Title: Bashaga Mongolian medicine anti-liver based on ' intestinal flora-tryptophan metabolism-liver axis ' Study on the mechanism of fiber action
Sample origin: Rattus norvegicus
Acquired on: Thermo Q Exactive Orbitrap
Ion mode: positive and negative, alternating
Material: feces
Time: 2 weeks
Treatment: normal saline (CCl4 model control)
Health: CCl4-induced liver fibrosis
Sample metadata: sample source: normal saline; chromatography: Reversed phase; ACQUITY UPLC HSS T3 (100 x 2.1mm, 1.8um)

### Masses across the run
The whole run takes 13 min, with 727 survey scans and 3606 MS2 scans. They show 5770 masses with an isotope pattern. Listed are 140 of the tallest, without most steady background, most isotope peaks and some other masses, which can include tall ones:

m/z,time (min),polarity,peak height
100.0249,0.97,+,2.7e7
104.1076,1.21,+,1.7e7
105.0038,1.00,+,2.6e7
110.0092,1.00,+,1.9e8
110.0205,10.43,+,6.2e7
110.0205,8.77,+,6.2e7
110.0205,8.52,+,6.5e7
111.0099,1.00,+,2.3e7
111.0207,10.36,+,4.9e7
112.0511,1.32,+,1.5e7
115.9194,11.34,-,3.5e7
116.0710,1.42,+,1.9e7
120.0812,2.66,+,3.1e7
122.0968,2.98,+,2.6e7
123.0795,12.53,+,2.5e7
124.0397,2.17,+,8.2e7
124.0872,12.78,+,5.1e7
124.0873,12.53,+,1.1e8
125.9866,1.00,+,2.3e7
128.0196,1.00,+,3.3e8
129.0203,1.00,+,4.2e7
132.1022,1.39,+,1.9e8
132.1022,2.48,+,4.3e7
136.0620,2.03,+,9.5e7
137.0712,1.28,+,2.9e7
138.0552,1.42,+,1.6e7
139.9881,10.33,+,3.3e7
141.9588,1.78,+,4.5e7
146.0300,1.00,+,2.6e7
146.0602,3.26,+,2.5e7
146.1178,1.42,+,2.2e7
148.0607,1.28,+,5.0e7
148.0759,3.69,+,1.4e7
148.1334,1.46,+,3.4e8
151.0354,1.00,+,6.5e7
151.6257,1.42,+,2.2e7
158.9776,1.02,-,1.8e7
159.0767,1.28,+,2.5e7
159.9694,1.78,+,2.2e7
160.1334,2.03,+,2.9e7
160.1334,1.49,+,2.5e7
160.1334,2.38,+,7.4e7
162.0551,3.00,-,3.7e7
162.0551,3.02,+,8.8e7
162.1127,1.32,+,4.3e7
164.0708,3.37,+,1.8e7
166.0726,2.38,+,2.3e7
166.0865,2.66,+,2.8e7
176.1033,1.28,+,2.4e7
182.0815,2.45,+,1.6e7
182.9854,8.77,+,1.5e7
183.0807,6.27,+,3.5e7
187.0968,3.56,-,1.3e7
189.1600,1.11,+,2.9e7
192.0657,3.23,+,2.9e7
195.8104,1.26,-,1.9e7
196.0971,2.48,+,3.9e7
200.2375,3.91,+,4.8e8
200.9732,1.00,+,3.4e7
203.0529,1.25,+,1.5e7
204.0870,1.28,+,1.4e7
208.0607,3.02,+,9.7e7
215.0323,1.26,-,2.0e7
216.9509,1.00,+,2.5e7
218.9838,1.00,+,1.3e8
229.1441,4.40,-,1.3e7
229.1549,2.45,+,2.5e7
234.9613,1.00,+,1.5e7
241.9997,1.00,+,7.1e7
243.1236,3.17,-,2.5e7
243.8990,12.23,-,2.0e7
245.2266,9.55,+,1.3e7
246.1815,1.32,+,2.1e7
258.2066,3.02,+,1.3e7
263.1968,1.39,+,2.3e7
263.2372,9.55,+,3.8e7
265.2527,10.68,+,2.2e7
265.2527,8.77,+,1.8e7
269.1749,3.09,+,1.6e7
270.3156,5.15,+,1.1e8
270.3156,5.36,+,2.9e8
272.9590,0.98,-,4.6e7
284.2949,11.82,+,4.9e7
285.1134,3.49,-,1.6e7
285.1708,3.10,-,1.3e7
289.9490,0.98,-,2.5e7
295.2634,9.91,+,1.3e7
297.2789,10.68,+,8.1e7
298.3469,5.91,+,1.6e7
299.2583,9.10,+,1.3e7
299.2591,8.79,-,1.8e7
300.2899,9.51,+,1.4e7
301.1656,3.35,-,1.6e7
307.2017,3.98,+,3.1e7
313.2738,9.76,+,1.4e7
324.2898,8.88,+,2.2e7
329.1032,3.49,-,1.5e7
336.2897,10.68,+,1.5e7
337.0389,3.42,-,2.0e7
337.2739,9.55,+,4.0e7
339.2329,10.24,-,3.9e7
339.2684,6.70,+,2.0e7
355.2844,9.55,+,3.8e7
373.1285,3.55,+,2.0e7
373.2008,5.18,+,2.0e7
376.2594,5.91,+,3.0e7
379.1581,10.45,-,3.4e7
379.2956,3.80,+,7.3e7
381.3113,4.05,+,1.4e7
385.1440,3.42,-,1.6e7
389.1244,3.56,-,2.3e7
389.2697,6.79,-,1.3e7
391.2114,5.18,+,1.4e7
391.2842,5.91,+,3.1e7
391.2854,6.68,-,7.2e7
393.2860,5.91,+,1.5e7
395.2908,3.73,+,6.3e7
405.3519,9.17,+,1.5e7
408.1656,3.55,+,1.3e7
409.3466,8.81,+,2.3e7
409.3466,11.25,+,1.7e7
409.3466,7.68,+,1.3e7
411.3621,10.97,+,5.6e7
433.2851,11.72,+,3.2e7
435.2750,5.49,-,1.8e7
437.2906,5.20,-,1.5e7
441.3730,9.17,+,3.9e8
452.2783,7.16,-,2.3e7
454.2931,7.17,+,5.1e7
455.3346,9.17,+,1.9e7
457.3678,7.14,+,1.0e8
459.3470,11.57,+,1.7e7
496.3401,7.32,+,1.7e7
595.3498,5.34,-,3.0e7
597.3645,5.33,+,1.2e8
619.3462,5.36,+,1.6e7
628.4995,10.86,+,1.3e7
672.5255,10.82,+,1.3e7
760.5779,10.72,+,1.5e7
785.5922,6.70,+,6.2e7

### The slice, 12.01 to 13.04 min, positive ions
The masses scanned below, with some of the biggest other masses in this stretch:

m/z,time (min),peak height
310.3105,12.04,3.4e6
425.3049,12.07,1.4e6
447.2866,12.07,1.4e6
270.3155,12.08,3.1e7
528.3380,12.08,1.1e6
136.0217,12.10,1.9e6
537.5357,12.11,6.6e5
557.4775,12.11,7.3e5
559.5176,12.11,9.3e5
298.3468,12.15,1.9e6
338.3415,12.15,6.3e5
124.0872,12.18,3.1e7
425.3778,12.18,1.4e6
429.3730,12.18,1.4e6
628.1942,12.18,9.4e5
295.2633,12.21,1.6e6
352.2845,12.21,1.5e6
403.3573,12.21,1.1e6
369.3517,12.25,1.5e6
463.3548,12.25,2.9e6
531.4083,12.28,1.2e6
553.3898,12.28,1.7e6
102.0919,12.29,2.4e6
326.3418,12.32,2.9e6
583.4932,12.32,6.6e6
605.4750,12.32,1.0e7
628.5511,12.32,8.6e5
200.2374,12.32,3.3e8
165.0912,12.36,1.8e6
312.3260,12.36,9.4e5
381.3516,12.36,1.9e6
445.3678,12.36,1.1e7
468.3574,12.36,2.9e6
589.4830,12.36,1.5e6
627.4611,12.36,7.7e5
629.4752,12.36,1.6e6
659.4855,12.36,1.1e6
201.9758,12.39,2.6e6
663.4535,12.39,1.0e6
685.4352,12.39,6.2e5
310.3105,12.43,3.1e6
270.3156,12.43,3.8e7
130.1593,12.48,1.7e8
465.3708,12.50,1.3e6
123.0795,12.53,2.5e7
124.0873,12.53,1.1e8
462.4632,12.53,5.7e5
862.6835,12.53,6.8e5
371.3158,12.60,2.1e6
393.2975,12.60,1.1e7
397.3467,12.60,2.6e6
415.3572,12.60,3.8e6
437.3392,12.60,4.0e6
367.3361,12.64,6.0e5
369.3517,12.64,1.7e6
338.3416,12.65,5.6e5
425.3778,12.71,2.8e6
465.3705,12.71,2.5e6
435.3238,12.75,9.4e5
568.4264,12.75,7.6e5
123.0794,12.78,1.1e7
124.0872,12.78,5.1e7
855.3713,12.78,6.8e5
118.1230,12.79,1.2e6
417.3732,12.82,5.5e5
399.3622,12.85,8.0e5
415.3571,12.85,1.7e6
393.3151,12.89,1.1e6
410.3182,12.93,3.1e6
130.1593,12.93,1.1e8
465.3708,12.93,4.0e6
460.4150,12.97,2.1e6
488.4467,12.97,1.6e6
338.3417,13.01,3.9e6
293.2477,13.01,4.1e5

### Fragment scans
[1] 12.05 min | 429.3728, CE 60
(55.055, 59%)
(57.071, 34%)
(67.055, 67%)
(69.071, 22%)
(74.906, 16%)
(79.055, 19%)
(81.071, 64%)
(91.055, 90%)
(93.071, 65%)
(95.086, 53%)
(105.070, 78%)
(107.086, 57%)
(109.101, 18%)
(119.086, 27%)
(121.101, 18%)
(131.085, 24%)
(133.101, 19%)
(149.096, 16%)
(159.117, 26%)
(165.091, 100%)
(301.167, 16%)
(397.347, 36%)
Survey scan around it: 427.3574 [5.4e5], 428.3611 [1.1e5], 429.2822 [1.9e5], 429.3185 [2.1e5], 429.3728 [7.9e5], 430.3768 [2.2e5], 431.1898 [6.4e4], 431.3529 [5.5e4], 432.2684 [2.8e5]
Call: Composition C29H49O2+; not identified further. Confidence 0.97.
Structure candidates for C29H48O2 [M+H]+, most likely first:
  Cc1c(C)c2c(c(C)c1O)C=CC(C)(CCCC(C)CCCC(C)CCCC(C)C)O2 (0.36)
  CC(=CCC1=C(C)C(=O)C(C)=C(C)C1=O)CCCC(C)CCCC(C)CCCC(C)C (0.10)
  other (0.54)
Peak formulas, by exact mass:
  55.055 C4H7+
  57.071 C4H9+
  67.055 C5H7+
  69.071 C5H9+
  79.055 C6H7+
  81.071 C6H9+
  91.055 C7H7+
  93.071 C7H9+
  95.086 C7H11+
  105.070 C8H9+
  107.086 C8H11+
  109.101 C8H13+
  119.086 C9H11+
  131.085 C10H11+
  133.101 C10H13+
  149.096 C10H13O+
  159.117 C12H15+
  165.091 C10H13O2+
  397.347 C28H45O+ (CH4O lost)

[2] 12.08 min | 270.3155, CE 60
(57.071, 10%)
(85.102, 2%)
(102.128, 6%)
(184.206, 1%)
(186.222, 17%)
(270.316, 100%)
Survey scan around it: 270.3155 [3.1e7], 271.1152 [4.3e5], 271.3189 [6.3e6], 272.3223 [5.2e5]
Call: Composition C18H40N+; not identified further. Confidence 1.00. Class: Organonitrogen compounds.
Peak formulas, by exact mass:
  57.071 C4H9+
  85.102 C6H13+ (C12H27N lost)
  102.128 C6H16N+ (C12H24 lost)
  186.222 C12H28N+ (C6H12 lost)
  270.316 C18H40N+ precursor

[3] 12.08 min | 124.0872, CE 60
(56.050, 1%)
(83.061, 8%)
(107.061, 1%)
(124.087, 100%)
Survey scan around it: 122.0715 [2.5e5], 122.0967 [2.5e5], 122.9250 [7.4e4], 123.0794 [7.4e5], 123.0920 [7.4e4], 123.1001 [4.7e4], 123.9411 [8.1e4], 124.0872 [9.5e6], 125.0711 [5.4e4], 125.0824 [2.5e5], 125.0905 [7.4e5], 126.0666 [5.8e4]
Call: Composition C6H10N3+; not identified further. Confidence 0.99.
Peak formulas, by exact mass:
  56.050 C3H6N+ (C3H4N2 lost)
  83.061 C4H7N2+ (C2H3N lost)
  107.061 C6H7N2+ (NH3 lost)
  124.087 C6H10N3+ precursor

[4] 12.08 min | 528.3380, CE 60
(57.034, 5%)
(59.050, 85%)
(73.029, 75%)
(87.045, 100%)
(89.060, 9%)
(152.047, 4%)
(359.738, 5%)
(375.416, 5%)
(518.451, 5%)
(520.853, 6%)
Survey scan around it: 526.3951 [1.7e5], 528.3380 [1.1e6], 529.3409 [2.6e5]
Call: Ion C24H50NO11+, likely [M+NH4]+ of C24H46O11; structure open. Confidence 0.95.
Peak formulas, by exact mass:
  57.034 C3H5O+
  59.050 C3H7O+
  73.029 C3H5O2+
  87.045 C4H7O2+
  89.060 C4H9O2+

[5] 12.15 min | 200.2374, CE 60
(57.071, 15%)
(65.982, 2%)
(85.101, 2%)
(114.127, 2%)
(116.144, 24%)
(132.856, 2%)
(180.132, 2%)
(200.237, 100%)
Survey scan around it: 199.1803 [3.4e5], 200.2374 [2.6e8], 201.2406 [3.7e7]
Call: Composition C13H30N+; not identified further. Confidence 1.00. Class: Organonitrogen compounds.
Peak formulas, by exact mass:
  57.071 C4H9+ (C9H21N lost)
  85.101 C6H13+ (C7H17N lost)
  114.127 C7H16N+ (C6H14 lost)
  116.144 C7H18N+ (C6H12 lost)
  200.237 C13H30N+ precursor

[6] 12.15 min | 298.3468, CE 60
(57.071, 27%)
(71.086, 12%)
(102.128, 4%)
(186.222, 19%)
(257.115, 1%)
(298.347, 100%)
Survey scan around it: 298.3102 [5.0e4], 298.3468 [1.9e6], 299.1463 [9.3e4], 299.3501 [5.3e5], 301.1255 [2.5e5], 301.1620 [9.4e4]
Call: Composition C20H44N+; not identified further. Confidence 1.00. Class: Organonitrogen compounds.
Peak formulas, by exact mass:
  57.071 C4H9+
  71.086 C5H11+
  102.128 C6H16N+ (C14H28 lost)
  186.222 C12H28N+ (C8H16 lost)
  298.347 C20H44N+ precursor

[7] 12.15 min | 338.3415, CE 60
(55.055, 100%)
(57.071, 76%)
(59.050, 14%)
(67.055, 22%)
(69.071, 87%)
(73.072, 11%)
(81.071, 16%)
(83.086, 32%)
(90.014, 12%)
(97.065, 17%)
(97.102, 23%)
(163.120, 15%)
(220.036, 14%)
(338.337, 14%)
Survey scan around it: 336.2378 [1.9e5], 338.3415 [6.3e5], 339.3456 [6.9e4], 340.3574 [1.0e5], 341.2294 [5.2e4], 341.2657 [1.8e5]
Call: Composition C22H44NO+; not identified further. Confidence 1.00.
Peak formulas, by exact mass:
  55.055 C4H7+
  57.071 C4H9+
  59.050 C3H7O+
  67.055 C5H7+
  69.071 C5H9+
  81.071 C6H9+
  83.086 C6H11+
  97.065 C6H9O+
  97.102 C7H13+

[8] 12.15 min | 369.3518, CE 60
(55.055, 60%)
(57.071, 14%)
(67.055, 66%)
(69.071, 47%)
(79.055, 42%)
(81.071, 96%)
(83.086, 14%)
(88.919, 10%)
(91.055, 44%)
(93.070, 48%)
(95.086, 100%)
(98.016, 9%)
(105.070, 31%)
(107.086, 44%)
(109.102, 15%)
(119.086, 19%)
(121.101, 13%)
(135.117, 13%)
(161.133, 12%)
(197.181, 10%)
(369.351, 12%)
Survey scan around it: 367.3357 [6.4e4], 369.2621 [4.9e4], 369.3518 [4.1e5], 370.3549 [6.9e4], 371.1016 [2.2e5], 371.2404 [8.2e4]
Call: Composition C27H45+; not identified further. Confidence 0.98.
Peak formulas, by exact mass:
  55.055 C4H7+
  57.071 C4H9+
  67.055 C5H7+
  69.071 C5H9+
  79.055 C6H7+
  81.071 C6H9+
  83.086 C6H11+
  91.055 C7H7+
  93.070 C7H9+
  95.086 C7H11+
  105.070 C8H9+
  107.086 C8H11+
  109.102 C8H13+
  119.086 C9H11+
  121.101 C9H13+
  135.117 C10H15+
  161.133 C12H17+
  369.351 C27H45+ precursor

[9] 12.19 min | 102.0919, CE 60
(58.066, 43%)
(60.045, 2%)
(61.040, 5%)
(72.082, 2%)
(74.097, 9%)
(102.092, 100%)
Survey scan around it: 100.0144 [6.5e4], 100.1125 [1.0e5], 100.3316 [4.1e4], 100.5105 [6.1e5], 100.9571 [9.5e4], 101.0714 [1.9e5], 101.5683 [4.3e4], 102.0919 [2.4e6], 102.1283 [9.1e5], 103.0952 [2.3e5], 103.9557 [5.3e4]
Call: Composition C5H12NO+; not identified further. Confidence 1.00.
Peak formulas, by exact mass:
  58.066 C3H8N+ (C2H4O lost)
  60.045 C2H6NO+ (C3H6 lost)
  72.082 C4H10N+ (CH2O lost)
  74.097 C4H12N+ (CO lost)
  102.092 C5H12NO+ precursor

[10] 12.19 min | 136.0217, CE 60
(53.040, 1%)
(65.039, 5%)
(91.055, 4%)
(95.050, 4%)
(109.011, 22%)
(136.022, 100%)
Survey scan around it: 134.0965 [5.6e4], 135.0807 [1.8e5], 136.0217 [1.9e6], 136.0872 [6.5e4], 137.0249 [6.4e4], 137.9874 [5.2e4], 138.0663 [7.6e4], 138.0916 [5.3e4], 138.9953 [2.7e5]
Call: Composition C7H6NS+; not identified further. Confidence 1.00. Class: Benzothiazoles.
Peak formulas, by exact mass:
  65.039 C5H5+ (C2HNS lost)
  109.011 C6H5S+ (HCN lost)
  136.022 C7H6NS+ precursor

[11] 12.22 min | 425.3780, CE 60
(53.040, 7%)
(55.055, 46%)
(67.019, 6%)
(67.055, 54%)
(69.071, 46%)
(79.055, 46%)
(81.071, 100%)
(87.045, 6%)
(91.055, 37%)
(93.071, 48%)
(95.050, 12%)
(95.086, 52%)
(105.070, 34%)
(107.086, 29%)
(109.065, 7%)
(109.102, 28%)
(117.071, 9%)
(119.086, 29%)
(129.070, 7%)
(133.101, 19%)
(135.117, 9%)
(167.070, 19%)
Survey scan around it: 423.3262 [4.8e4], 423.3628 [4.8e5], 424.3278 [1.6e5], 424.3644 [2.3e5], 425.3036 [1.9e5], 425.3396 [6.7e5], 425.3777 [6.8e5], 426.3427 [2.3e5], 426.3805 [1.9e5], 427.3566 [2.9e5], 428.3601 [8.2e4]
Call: Composition C30H49O+; not identified further. Confidence 1.00.
Peak formulas, by exact mass:
  53.040 C4H5+
  55.055 C4H7+
  67.019 C4H3O+
  67.055 C5H7+
  69.071 C5H9+
  79.055 C6H7+
  81.071 C6H9+
  91.055 C7H7+
  93.071 C7H9+
  95.050 C6H7O+
  95.086 C7H11+
  105.070 C8H9+
  107.086 C8H11+
  109.065 C7H9O+
  109.102 C8H13+
  117.071 C9H9+
  119.086 C9H11+
  129.070 C10H9+
  133.101 C10H13+
  135.117 C10H15+

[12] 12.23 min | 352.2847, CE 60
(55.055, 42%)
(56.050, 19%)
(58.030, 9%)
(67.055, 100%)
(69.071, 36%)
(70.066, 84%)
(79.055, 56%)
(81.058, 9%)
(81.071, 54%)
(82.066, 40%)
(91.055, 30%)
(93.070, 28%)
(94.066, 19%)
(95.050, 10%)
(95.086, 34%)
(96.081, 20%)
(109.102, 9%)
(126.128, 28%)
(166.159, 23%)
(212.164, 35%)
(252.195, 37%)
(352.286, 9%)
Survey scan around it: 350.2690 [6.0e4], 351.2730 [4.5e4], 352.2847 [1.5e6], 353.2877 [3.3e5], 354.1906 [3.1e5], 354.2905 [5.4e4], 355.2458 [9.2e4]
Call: Composition C21H38NO3+; not identified further. Confidence 1.00.
Peak formulas, by exact mass:
  55.055 C4H7+
  56.050 C3H6N+
  58.030 C2H4NO+
  67.055 C5H7+
  69.071 C5H9+
  70.066 C4H8N+
  79.055 C6H7+
  81.071 C6H9+
  82.066 C5H8N+
  91.055 C7H7+
  93.070 C7H9+
  94.066 C6H8N+
  95.050 C6H7O+
  95.086 C7H11+
  96.081 C6H10N+
  109.102 C8H13+
  126.128 C8H16N+
  166.159 C11H20N+ (C10H18O3 lost)
  352.286 C21H38NO3+ precursor

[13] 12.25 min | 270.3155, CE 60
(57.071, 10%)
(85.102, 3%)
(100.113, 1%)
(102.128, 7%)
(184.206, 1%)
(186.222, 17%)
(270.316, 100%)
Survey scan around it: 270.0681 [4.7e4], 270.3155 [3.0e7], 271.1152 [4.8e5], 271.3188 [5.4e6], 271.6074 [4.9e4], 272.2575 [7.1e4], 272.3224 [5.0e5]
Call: Composition C18H40N+; not identified further. Confidence 1.00. Class: Organonitrogen compounds.
Peak formulas, by exact mass:
  57.071 C4H9+
  85.102 C6H13+ (C12H27N lost)
  100.113 C6H14N+ (C12H26 lost)
  102.128 C6H16N+ (C12H24 lost)
  186.222 C12H28N+ (C6H12 lost)
  270.316 C18H40N+ precursor

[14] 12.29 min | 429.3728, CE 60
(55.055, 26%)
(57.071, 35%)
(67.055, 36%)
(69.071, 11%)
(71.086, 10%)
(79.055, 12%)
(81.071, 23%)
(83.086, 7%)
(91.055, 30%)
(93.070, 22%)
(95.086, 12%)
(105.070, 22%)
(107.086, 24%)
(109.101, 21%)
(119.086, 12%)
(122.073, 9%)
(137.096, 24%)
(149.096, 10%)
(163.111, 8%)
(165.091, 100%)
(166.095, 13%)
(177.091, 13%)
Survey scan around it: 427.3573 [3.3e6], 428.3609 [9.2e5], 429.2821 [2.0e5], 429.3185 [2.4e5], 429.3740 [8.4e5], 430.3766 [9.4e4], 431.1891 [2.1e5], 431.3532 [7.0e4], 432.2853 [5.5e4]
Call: Composition C29H49O2+; not identified further. Confidence 0.93.
Structure candidates, most likely first:
  Cc1c(C)c2c(c(C)c1O)C=CC(C)(CCCC(C)CCCC(C)CCCC(C)C)O2 as [M+H]+ (0.25)
  Tocopherylquinone, CC1=C(C)C(=O)C(CCC(C)(O)CCCC(C)CCCC(C)CCCC(C)C)=C(C)C1=O as [M+H-H2O]+ (0.07)
  Cc1c(C)c2c(c(C)c1O)CCC(C)(CCCC(C)CCCC(C)CCC1CC1C)O2 as [M+H]+ (0.06)
  CC(=C=Cc1c(C)c(O)c(C)c(C)c1O)CCCC(C)CCCC(C)CCCC(C)C as [M+H]+ (0.04)
  other (0.58)
Peak formulas, by exact mass:
  55.055 C4H7+
  57.071 C4H9+
  67.055 C5H7+
  69.071 C5H9+
  71.086 C5H11+
  79.055 C6H7+
  81.071 C6H9+
  83.086 C6H11+
  91.055 C7H7+
  93.070 C7H9+
  95.086 C7H11+
  105.070 C8H9+
  107.086 C8H11+
  109.101 C8H13+
  119.086 C9H11+
  137.096 C9H13O+
  149.096 C10H13O+
  165.091 C10H13O2+
  177.091 C11H13O2+

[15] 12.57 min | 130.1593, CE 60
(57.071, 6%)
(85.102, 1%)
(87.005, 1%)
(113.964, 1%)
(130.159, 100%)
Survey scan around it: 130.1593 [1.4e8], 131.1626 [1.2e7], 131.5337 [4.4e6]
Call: Composition C8H20N+; not identified further. Confidence 1.00. Class: Organonitrogen compounds.
Peak formulas, by exact mass:
  57.071 C4H9+ (C4H11N lost)
  85.102 C6H13+ (C2H7N lost)
  130.159 C8H20N+ precursor

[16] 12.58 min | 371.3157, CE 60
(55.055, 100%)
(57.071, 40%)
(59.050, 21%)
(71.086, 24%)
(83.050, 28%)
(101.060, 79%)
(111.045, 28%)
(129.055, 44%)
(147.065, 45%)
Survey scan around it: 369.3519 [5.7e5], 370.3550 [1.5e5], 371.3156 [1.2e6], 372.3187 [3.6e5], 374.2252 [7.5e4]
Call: C22H42O4, seen as [M+H]+. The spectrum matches Di(2-ethylhexyl) adipate, CCCCC(CC)COC(=O)CCCCC(=O)OCC(CC)CCCC (MSI level 2). Compound class: Lipids and lipid-like molecules / Fatty Acyls.
Peak formulas, by exact mass:
  55.055 C4H7+
  57.071 C4H9+ (piece *CCCC)
  59.050 C3H7O+
  71.086 C5H11+
  83.050 C5H7O+
  101.060 C5H9O2+
  111.045 C6H7O2+
  129.055 C6H9O3+

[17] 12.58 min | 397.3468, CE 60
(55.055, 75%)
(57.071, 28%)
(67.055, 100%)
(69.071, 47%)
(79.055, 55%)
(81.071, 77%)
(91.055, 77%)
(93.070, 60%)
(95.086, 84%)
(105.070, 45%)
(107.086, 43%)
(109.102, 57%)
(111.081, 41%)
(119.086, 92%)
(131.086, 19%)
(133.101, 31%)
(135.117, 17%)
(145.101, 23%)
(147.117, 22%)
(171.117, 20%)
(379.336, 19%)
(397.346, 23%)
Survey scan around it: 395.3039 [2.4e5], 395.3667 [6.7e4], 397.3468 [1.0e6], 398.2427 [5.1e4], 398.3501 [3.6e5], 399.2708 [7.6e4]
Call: Composition C28H45O+; not identified further. Confidence 1.00.
Structure candidates for C28H44O [M+H]+, most likely first:
  Vitamin D2, C=C1CCC(O)CC1=CC=C1CCCC2(C)C1CCC2C(C)C=CC(C)C(C)C (0.19)
  C=C1C(=O)CCCCC1=CC=C1CCCC2(C)C1CCC2C(C)CCCC(C)C (0.04)
  other (0.77)
Peak formulas, by exact mass:
  55.055 C4H7+
  57.071 C4H9+
  67.055 C5H7+
  69.071 C5H9+
  79.055 C6H7+
  81.071 C6H9+
  91.055 C7H7+
  93.070 C7H9+
  95.086 C7H11+
  105.070 C8H9+
  107.086 C8H11+
  109.102 C8H13+
  111.081 C7H11O+
  119.086 C9H11+
  131.086 C10H11+
  133.101 C10H13+
  135.117 C10H15+
  145.101 C11H13+
  147.117 C11H15+
  171.117 C13H15+
  397.346 C28H45O+ precursor

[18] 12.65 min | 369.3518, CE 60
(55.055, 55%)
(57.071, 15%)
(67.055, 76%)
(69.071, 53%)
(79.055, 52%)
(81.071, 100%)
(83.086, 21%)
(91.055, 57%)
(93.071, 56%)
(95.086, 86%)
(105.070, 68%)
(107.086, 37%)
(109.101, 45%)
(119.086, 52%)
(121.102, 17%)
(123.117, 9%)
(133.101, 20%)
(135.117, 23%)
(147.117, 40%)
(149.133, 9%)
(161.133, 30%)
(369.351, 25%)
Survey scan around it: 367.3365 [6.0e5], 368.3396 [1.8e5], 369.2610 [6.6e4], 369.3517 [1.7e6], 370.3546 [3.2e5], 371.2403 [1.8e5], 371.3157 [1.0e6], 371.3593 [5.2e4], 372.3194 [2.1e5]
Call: Composition C27H45+; not identified further. Confidence 1.00. Class: Steroids and steroid derivatives.
Structure candidates, most likely first:
  Cholestan-3-One, CC(C)CCCC(C)C1CCC2C3CCC4CC(=O)CCC4(C)C3CCC12C as [M+H-H2O]+ (0.18)
  5-beta-cholestan-3-beta,6-beta-diol, CC(C)CCCC(C)C1CCC2C3CC(O)C4CC(O)CCC4(C)C3CCC12C as [M+H-2H2O]+ (0.07)
  5beta-cholestane-3alpha,7alpha-diol, CC(C)CCCC(C)C1CCC2C3C(O)CC4CC(O)CCC4(C)C3CCC12C as [M+H-2H2O]+ (0.06)
  5alpha-Hydroxycholesterol, CC(C)CCCC(C)C1CCC2C3CCC4(O)CC(O)CCC4(C)C3CCC12C as [M+H-2H2O]+ (0.06)
  CC(C)CCCC(C)C1CCC2C3CCC4CC(O)CC(O)C4(C)C3CCC12C as [M+H-2H2O]+ (0.05)
  other (0.58)
Peak formulas, by exact mass:
  55.055 C4H7+
  57.071 C4H9+
  67.055 C5H7+
  69.071 C5H9+
  79.055 C6H7+
  81.071 C6H9+
  83.086 C6H11+
  91.055 C7H7+
  93.071 C7H9+
  95.086 C7H11+
  105.070 C8H9+
  107.086 C8H11+
  109.101 C8H13+
  119.086 C9H11+
  121.102 C9H13+
  123.117 C9H15+
  133.101 C10H13+
  135.117 C10H15+
  147.117 C11H15+
  149.133 C11H17+
  161.133 C12H17+
  369.351 C27H45+ precursor

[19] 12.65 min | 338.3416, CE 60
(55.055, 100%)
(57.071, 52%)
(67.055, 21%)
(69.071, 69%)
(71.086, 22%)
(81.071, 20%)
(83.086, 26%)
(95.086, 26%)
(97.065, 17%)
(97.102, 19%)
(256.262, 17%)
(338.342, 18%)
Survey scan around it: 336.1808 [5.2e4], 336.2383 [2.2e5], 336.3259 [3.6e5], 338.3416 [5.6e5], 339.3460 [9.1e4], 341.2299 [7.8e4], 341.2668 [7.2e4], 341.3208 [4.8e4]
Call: Composition C22H44NO+; not identified further. Confidence 1.00.
Peak formulas, by exact mass:
  55.055 C4H7+
  57.071 C4H9+
  67.055 C5H7+
  69.071 C5H9+
  71.086 C5H11+
  81.071 C6H9+
  83.086 C6H11+
  95.086 C7H11+
  97.065 C6H9O+
  97.102 C7H13+
  338.342 C22H44NO+ precursor

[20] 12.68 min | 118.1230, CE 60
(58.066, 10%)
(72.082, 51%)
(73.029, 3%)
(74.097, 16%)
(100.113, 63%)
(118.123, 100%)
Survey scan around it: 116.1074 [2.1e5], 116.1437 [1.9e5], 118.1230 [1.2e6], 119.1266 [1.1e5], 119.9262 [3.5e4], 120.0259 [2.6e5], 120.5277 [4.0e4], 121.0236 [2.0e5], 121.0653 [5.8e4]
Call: C6H15NO, seen as [M+H]+; assigned to N,N-Diethylethanolamine, CCN(CC)CCO. Confidence 0.96. Class: Organonitrogen compounds.
Structure candidates for C6H15NO [M+H]+, most likely first:
  N,N-Diethylethanolamine, CCN(CC)CCO (0.96)
  other (0.04)
Peak formulas, by exact mass:
  58.066 C3H8N+ (C3H8O lost)
  72.082 C4H10N+ (C2H6O lost)
  74.097 C4H12N+ (C2H4O lost)
  100.113 C6H14N+ (H2O lost)
  118.123 C6H16NO+ precursor

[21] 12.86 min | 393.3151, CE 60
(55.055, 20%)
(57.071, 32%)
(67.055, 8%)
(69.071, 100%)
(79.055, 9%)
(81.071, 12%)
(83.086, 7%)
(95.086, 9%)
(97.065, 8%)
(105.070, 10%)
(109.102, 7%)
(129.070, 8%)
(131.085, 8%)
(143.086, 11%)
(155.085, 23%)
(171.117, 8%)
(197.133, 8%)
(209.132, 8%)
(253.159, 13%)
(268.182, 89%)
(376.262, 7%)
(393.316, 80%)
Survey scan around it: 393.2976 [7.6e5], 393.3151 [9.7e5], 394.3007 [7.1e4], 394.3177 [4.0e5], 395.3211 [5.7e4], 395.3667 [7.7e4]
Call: Ion C28H41O+, likely [M+H]+ of C28H40O; structure open. Confidence 0.75. Class: Steroids and steroid derivatives.
Structure candidates for C28H40O [M+H]+, most likely first:
  Ergosta-4,6,8(14),22-tetraen-3-one, CC(C)C(C)C=CC(C)C1CCC2=C3C=CC4=CC(=O)CCC4(C)C3CCC21C (0.36)
  other (0.64)
Peak formulas, by exact mass:
  55.055 C4H7+
  57.071 C4H9+
  67.055 C5H7+
  69.071 C5H9+
  79.055 C6H7+
  81.071 C6H9+
  83.086 C6H11+
  95.086 C7H11+
  97.065 C6H9O+
  105.070 C8H9+
  109.102 C8H13+
  129.070 C10H9+
  131.085 C10H11+
  143.086 C11H11+
  171.117 C13H15+
  197.133 C15H17+ (C13H24O lost)
  393.316 C28H41O+ precursor

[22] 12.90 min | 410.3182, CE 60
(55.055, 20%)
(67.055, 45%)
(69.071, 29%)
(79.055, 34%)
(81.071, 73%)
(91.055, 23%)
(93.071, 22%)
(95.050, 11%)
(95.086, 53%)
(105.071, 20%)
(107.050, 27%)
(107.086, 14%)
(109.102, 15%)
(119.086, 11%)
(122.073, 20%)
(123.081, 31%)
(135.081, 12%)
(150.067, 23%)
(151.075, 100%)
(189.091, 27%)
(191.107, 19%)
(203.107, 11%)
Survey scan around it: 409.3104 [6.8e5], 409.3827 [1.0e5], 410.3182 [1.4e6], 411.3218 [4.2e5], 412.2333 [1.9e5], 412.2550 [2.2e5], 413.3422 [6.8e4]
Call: Small ions: 123.081 C8H11O+, 119.086 C9H11+, 109.102 C8H13+, 107.086 C8H11+, 107.050 C7H7O+, 105.071 C8H9+, 95.086 C7H11+, 95.050 C6H7O+, 93.071 C7H9+, 91.055 C7H7+, 81.071 C6H9+, 79.055 C6H7+, 69.071 C5H9+. Often a marker: 91.055 (benzyl or tropylium); isomers are possible.

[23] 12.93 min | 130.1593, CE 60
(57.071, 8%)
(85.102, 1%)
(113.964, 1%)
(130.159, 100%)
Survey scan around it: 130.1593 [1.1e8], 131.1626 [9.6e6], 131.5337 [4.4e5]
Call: Composition C8H20N+; not identified further. Confidence 1.00. Class: Organonitrogen compounds.
Peak formulas, by exact mass:
  57.071 C4H9+ (C4H11N lost)
  85.102 C6H13+ (C2H7N lost)
  130.159 C8H20N+ precursor

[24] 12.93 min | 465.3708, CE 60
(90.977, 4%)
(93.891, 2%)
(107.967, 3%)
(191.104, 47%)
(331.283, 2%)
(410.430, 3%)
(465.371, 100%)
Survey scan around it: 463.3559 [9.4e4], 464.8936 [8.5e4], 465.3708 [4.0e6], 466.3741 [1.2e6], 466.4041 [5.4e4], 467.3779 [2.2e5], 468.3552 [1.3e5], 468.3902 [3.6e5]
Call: Ion C30H50NaO2+, likely [M+Na]+ of C30H50O2; structure open. This ion alone may not settle the call. Confidence 0.77.
Peak formulas, by exact mass:
  191.104 C10H16NaO2+
  465.371 C30H50NaO2+ precursor

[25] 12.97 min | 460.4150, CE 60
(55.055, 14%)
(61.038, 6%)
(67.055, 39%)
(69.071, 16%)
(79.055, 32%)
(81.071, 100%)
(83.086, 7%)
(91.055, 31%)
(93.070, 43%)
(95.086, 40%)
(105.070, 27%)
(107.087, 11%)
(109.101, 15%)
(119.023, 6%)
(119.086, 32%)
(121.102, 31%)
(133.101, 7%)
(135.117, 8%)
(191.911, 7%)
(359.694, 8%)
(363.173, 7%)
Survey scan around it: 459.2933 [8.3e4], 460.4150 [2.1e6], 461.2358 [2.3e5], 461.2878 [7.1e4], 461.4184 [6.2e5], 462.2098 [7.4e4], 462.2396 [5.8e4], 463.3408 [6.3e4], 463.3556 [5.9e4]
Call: Ion C30H54NO2+, likely [M+NH4]+ of C30H50O2; structure open. Confidence 0.81.
Peak formulas, by exact mass:
  55.055 C4H7+
  67.055 C5H7+
  69.071 C5H9+
  79.055 C6H7+
  81.071 C6H9+
  83.086 C6H11+
  91.055 C7H7+
  93.070 C7H9+
  95.086 C7H11+
  105.070 C8H9+
  107.087 C8H11+
  109.101 C8H13+
  119.086 C9H11+
  121.102 C9H13+
  133.101 C10H13+
  135.117 C10H15+

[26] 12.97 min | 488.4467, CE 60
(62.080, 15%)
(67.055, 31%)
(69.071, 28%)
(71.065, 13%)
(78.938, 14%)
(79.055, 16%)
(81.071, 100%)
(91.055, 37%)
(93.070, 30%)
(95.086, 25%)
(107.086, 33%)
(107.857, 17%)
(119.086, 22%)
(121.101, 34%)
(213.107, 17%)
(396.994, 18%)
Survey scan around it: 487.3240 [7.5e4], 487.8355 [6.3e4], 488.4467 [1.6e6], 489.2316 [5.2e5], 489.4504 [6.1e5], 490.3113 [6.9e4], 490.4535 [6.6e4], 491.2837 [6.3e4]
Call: Tentative composition C32H58NO2+. Confidence 0.69.
Peak formulas, by exact mass:
  67.055 C5H7+
  69.071 C5H9+
  79.055 C6H7+
  81.071 C6H9+
  91.055 C7H7+
  93.070 C7H9+
  95.086 C7H11+
  107.086 C8H11+
  119.086 C9H11+
  121.101 C9H13+

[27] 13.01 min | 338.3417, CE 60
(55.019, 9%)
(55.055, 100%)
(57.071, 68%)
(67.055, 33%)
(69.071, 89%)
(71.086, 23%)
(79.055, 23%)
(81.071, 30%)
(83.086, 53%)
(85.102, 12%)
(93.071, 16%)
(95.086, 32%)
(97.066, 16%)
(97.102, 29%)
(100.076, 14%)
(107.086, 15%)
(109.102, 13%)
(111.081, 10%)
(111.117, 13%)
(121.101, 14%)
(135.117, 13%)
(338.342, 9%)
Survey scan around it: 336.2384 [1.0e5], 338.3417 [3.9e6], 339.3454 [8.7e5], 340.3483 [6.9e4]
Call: Ion C22H44NO+, likely [M+H]+ of C22H43NO; structure open. Confidence 0.98. Class: Fatty Acyls.
Peak formulas, by exact mass:
  55.019 C3H3O+
  55.055 C4H7+
  57.071 C4H9+
  67.055 C5H7+
  69.071 C5H9+
  71.086 C5H11+
  79.055 C6H7+
  81.071 C6H9+
  83.086 C6H11+
  85.102 C6H13+
  93.071 C7H9+
  95.086 C7H11+
  97.066 C6H9O+
  97.102 C7H13+
  100.076 C5H10NO+
  107.086 C8H11+
  109.102 C8H13+
  111.081 C7H11O+
  111.117 C8H15+
  121.101 C9H13+
  135.117 C10H15+
  338.342 C22H44NO+ precursor

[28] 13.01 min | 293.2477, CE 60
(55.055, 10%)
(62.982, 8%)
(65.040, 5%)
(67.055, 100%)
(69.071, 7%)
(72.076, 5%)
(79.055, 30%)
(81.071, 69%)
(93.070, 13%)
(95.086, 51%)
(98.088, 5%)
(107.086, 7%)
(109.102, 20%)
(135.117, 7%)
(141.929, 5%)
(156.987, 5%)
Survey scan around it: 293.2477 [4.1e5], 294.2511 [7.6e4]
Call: Composition C19H33O2+; not identified further. Confidence 1.00. Class: Fatty Acyls.
Peak formulas, by exact mass:
  55.055 C4H7+
  65.040 C5H5+
  67.055 C5H7+
  69.071 C5H9+
  79.055 C6H7+
  81.071 C6H9+
  93.070 C7H9+
  95.086 C7H11+ (C12H22O2 lost)
  107.086 C8H11+ (C11H22O2 lost)
  109.102 C8H13+ (C11H20O2 lost)
  135.117 C10H15+ (C9H18O2 lost)

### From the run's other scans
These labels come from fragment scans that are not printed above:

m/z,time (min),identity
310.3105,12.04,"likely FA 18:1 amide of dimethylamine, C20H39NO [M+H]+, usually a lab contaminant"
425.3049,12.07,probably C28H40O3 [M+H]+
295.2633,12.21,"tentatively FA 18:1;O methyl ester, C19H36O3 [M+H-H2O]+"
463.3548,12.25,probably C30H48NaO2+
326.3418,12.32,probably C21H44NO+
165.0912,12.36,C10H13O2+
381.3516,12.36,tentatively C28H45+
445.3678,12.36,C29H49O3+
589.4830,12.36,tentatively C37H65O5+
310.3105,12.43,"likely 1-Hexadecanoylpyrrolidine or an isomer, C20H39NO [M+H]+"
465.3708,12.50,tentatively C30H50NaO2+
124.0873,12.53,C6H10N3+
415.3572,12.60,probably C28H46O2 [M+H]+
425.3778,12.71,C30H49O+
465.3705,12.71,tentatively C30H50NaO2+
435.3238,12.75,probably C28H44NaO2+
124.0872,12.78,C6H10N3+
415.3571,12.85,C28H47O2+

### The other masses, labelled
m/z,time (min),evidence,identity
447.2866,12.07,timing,probably [M+Na]+ of the molecule that gives 425.3049 (C28H40O3)
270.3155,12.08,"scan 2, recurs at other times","C18H40N+ (perhaps background, or a peak's tail)"
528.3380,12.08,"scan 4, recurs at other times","probably C24H46O11 [M+NH4]+ (perhaps background, or a peak's tail)"
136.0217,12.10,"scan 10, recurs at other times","C7H6NS+ (perhaps background, or a peak's tail)"
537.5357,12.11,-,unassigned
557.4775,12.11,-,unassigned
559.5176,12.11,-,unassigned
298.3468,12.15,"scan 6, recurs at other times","C20H44N+ (perhaps background, or a peak's tail)"
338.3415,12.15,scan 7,C22H44NO+
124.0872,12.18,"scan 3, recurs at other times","C6H10N3+ (perhaps background, or a peak's tail)"
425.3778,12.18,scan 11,C30H49O+
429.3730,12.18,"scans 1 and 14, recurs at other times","C29H49O2+ (perhaps background, or a peak's tail)"
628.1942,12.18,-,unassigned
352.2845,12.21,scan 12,C21H38NO3+
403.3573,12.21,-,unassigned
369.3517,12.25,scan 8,C27H45+
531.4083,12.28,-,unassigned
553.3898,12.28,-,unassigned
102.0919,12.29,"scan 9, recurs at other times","C5H12NO+ (perhaps background, or a peak's tail)"
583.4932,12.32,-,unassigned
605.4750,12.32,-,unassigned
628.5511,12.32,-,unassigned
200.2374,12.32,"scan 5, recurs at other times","C13H30N+ (perhaps background, or a peak's tail)"
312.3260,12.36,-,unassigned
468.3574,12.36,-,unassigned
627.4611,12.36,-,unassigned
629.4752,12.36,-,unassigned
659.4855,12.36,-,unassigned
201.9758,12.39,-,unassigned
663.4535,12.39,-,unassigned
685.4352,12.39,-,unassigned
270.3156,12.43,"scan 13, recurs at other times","C18H40N+ (perhaps background, or a peak's tail)"
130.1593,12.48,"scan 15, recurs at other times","C8H20N+ (perhaps background, or a peak's tail)"
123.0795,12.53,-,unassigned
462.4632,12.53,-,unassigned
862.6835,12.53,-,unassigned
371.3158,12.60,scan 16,"putatively Di(2-ethylhexyl) adipate, C22H42O4 [M+H]+, usually a lab contaminant"
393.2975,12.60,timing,"probably [M+Na]+ of the molecule that gives 371.3158 (putatively Di(2-ethylhexyl) adipate), usually a lab contaminant"
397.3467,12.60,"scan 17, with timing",probably [M+H-H2O]+ of the molecule that gives 415.3572 (C28H46O2)
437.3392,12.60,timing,probably [M+Na]+ of the molecule that gives 415.3572 (C28H46O2)
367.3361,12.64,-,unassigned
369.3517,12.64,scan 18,C27H45+
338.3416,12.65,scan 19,C22H44NO+
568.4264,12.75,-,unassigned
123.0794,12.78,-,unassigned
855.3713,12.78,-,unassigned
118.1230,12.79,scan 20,"N,N-Diethylethanolamine, C6H15NO [M+H]+, usually a lab contaminant"
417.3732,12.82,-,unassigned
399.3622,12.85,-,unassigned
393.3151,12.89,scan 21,probably C28H40O [M+H]+
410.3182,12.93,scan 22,unassigned
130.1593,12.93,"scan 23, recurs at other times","C8H20N+ (perhaps background, or a peak's tail)"
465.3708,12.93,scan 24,probably C30H50O2 [M+Na]+
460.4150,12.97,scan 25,probably C30H50O2 [M+NH4]+
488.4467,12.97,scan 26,tentatively C32H58NO2+
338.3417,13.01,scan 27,probably C22H43NO [M+H]+
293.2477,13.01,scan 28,C19H33O2+

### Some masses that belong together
- At 12.07 min, 2 masses probably come from one molecule, C28H40O3: 425.3049 [M+H]+ and 447.2866 [M+Na]+.
- At 12.60 min, 2 masses probably come from one molecule, putatively Di(2-ethylhexyl) adipate (C22H42O4), usually a lab contaminant: 371.3158 [M+H]+ and 393.2975 [M+Na]+.
- At 12.60 min, 3 masses probably come from one molecule, C28H46O2: 415.3572 [M+H]+, 437.3392 [M+Na]+ and 397.3467 [M+H-H2O]+.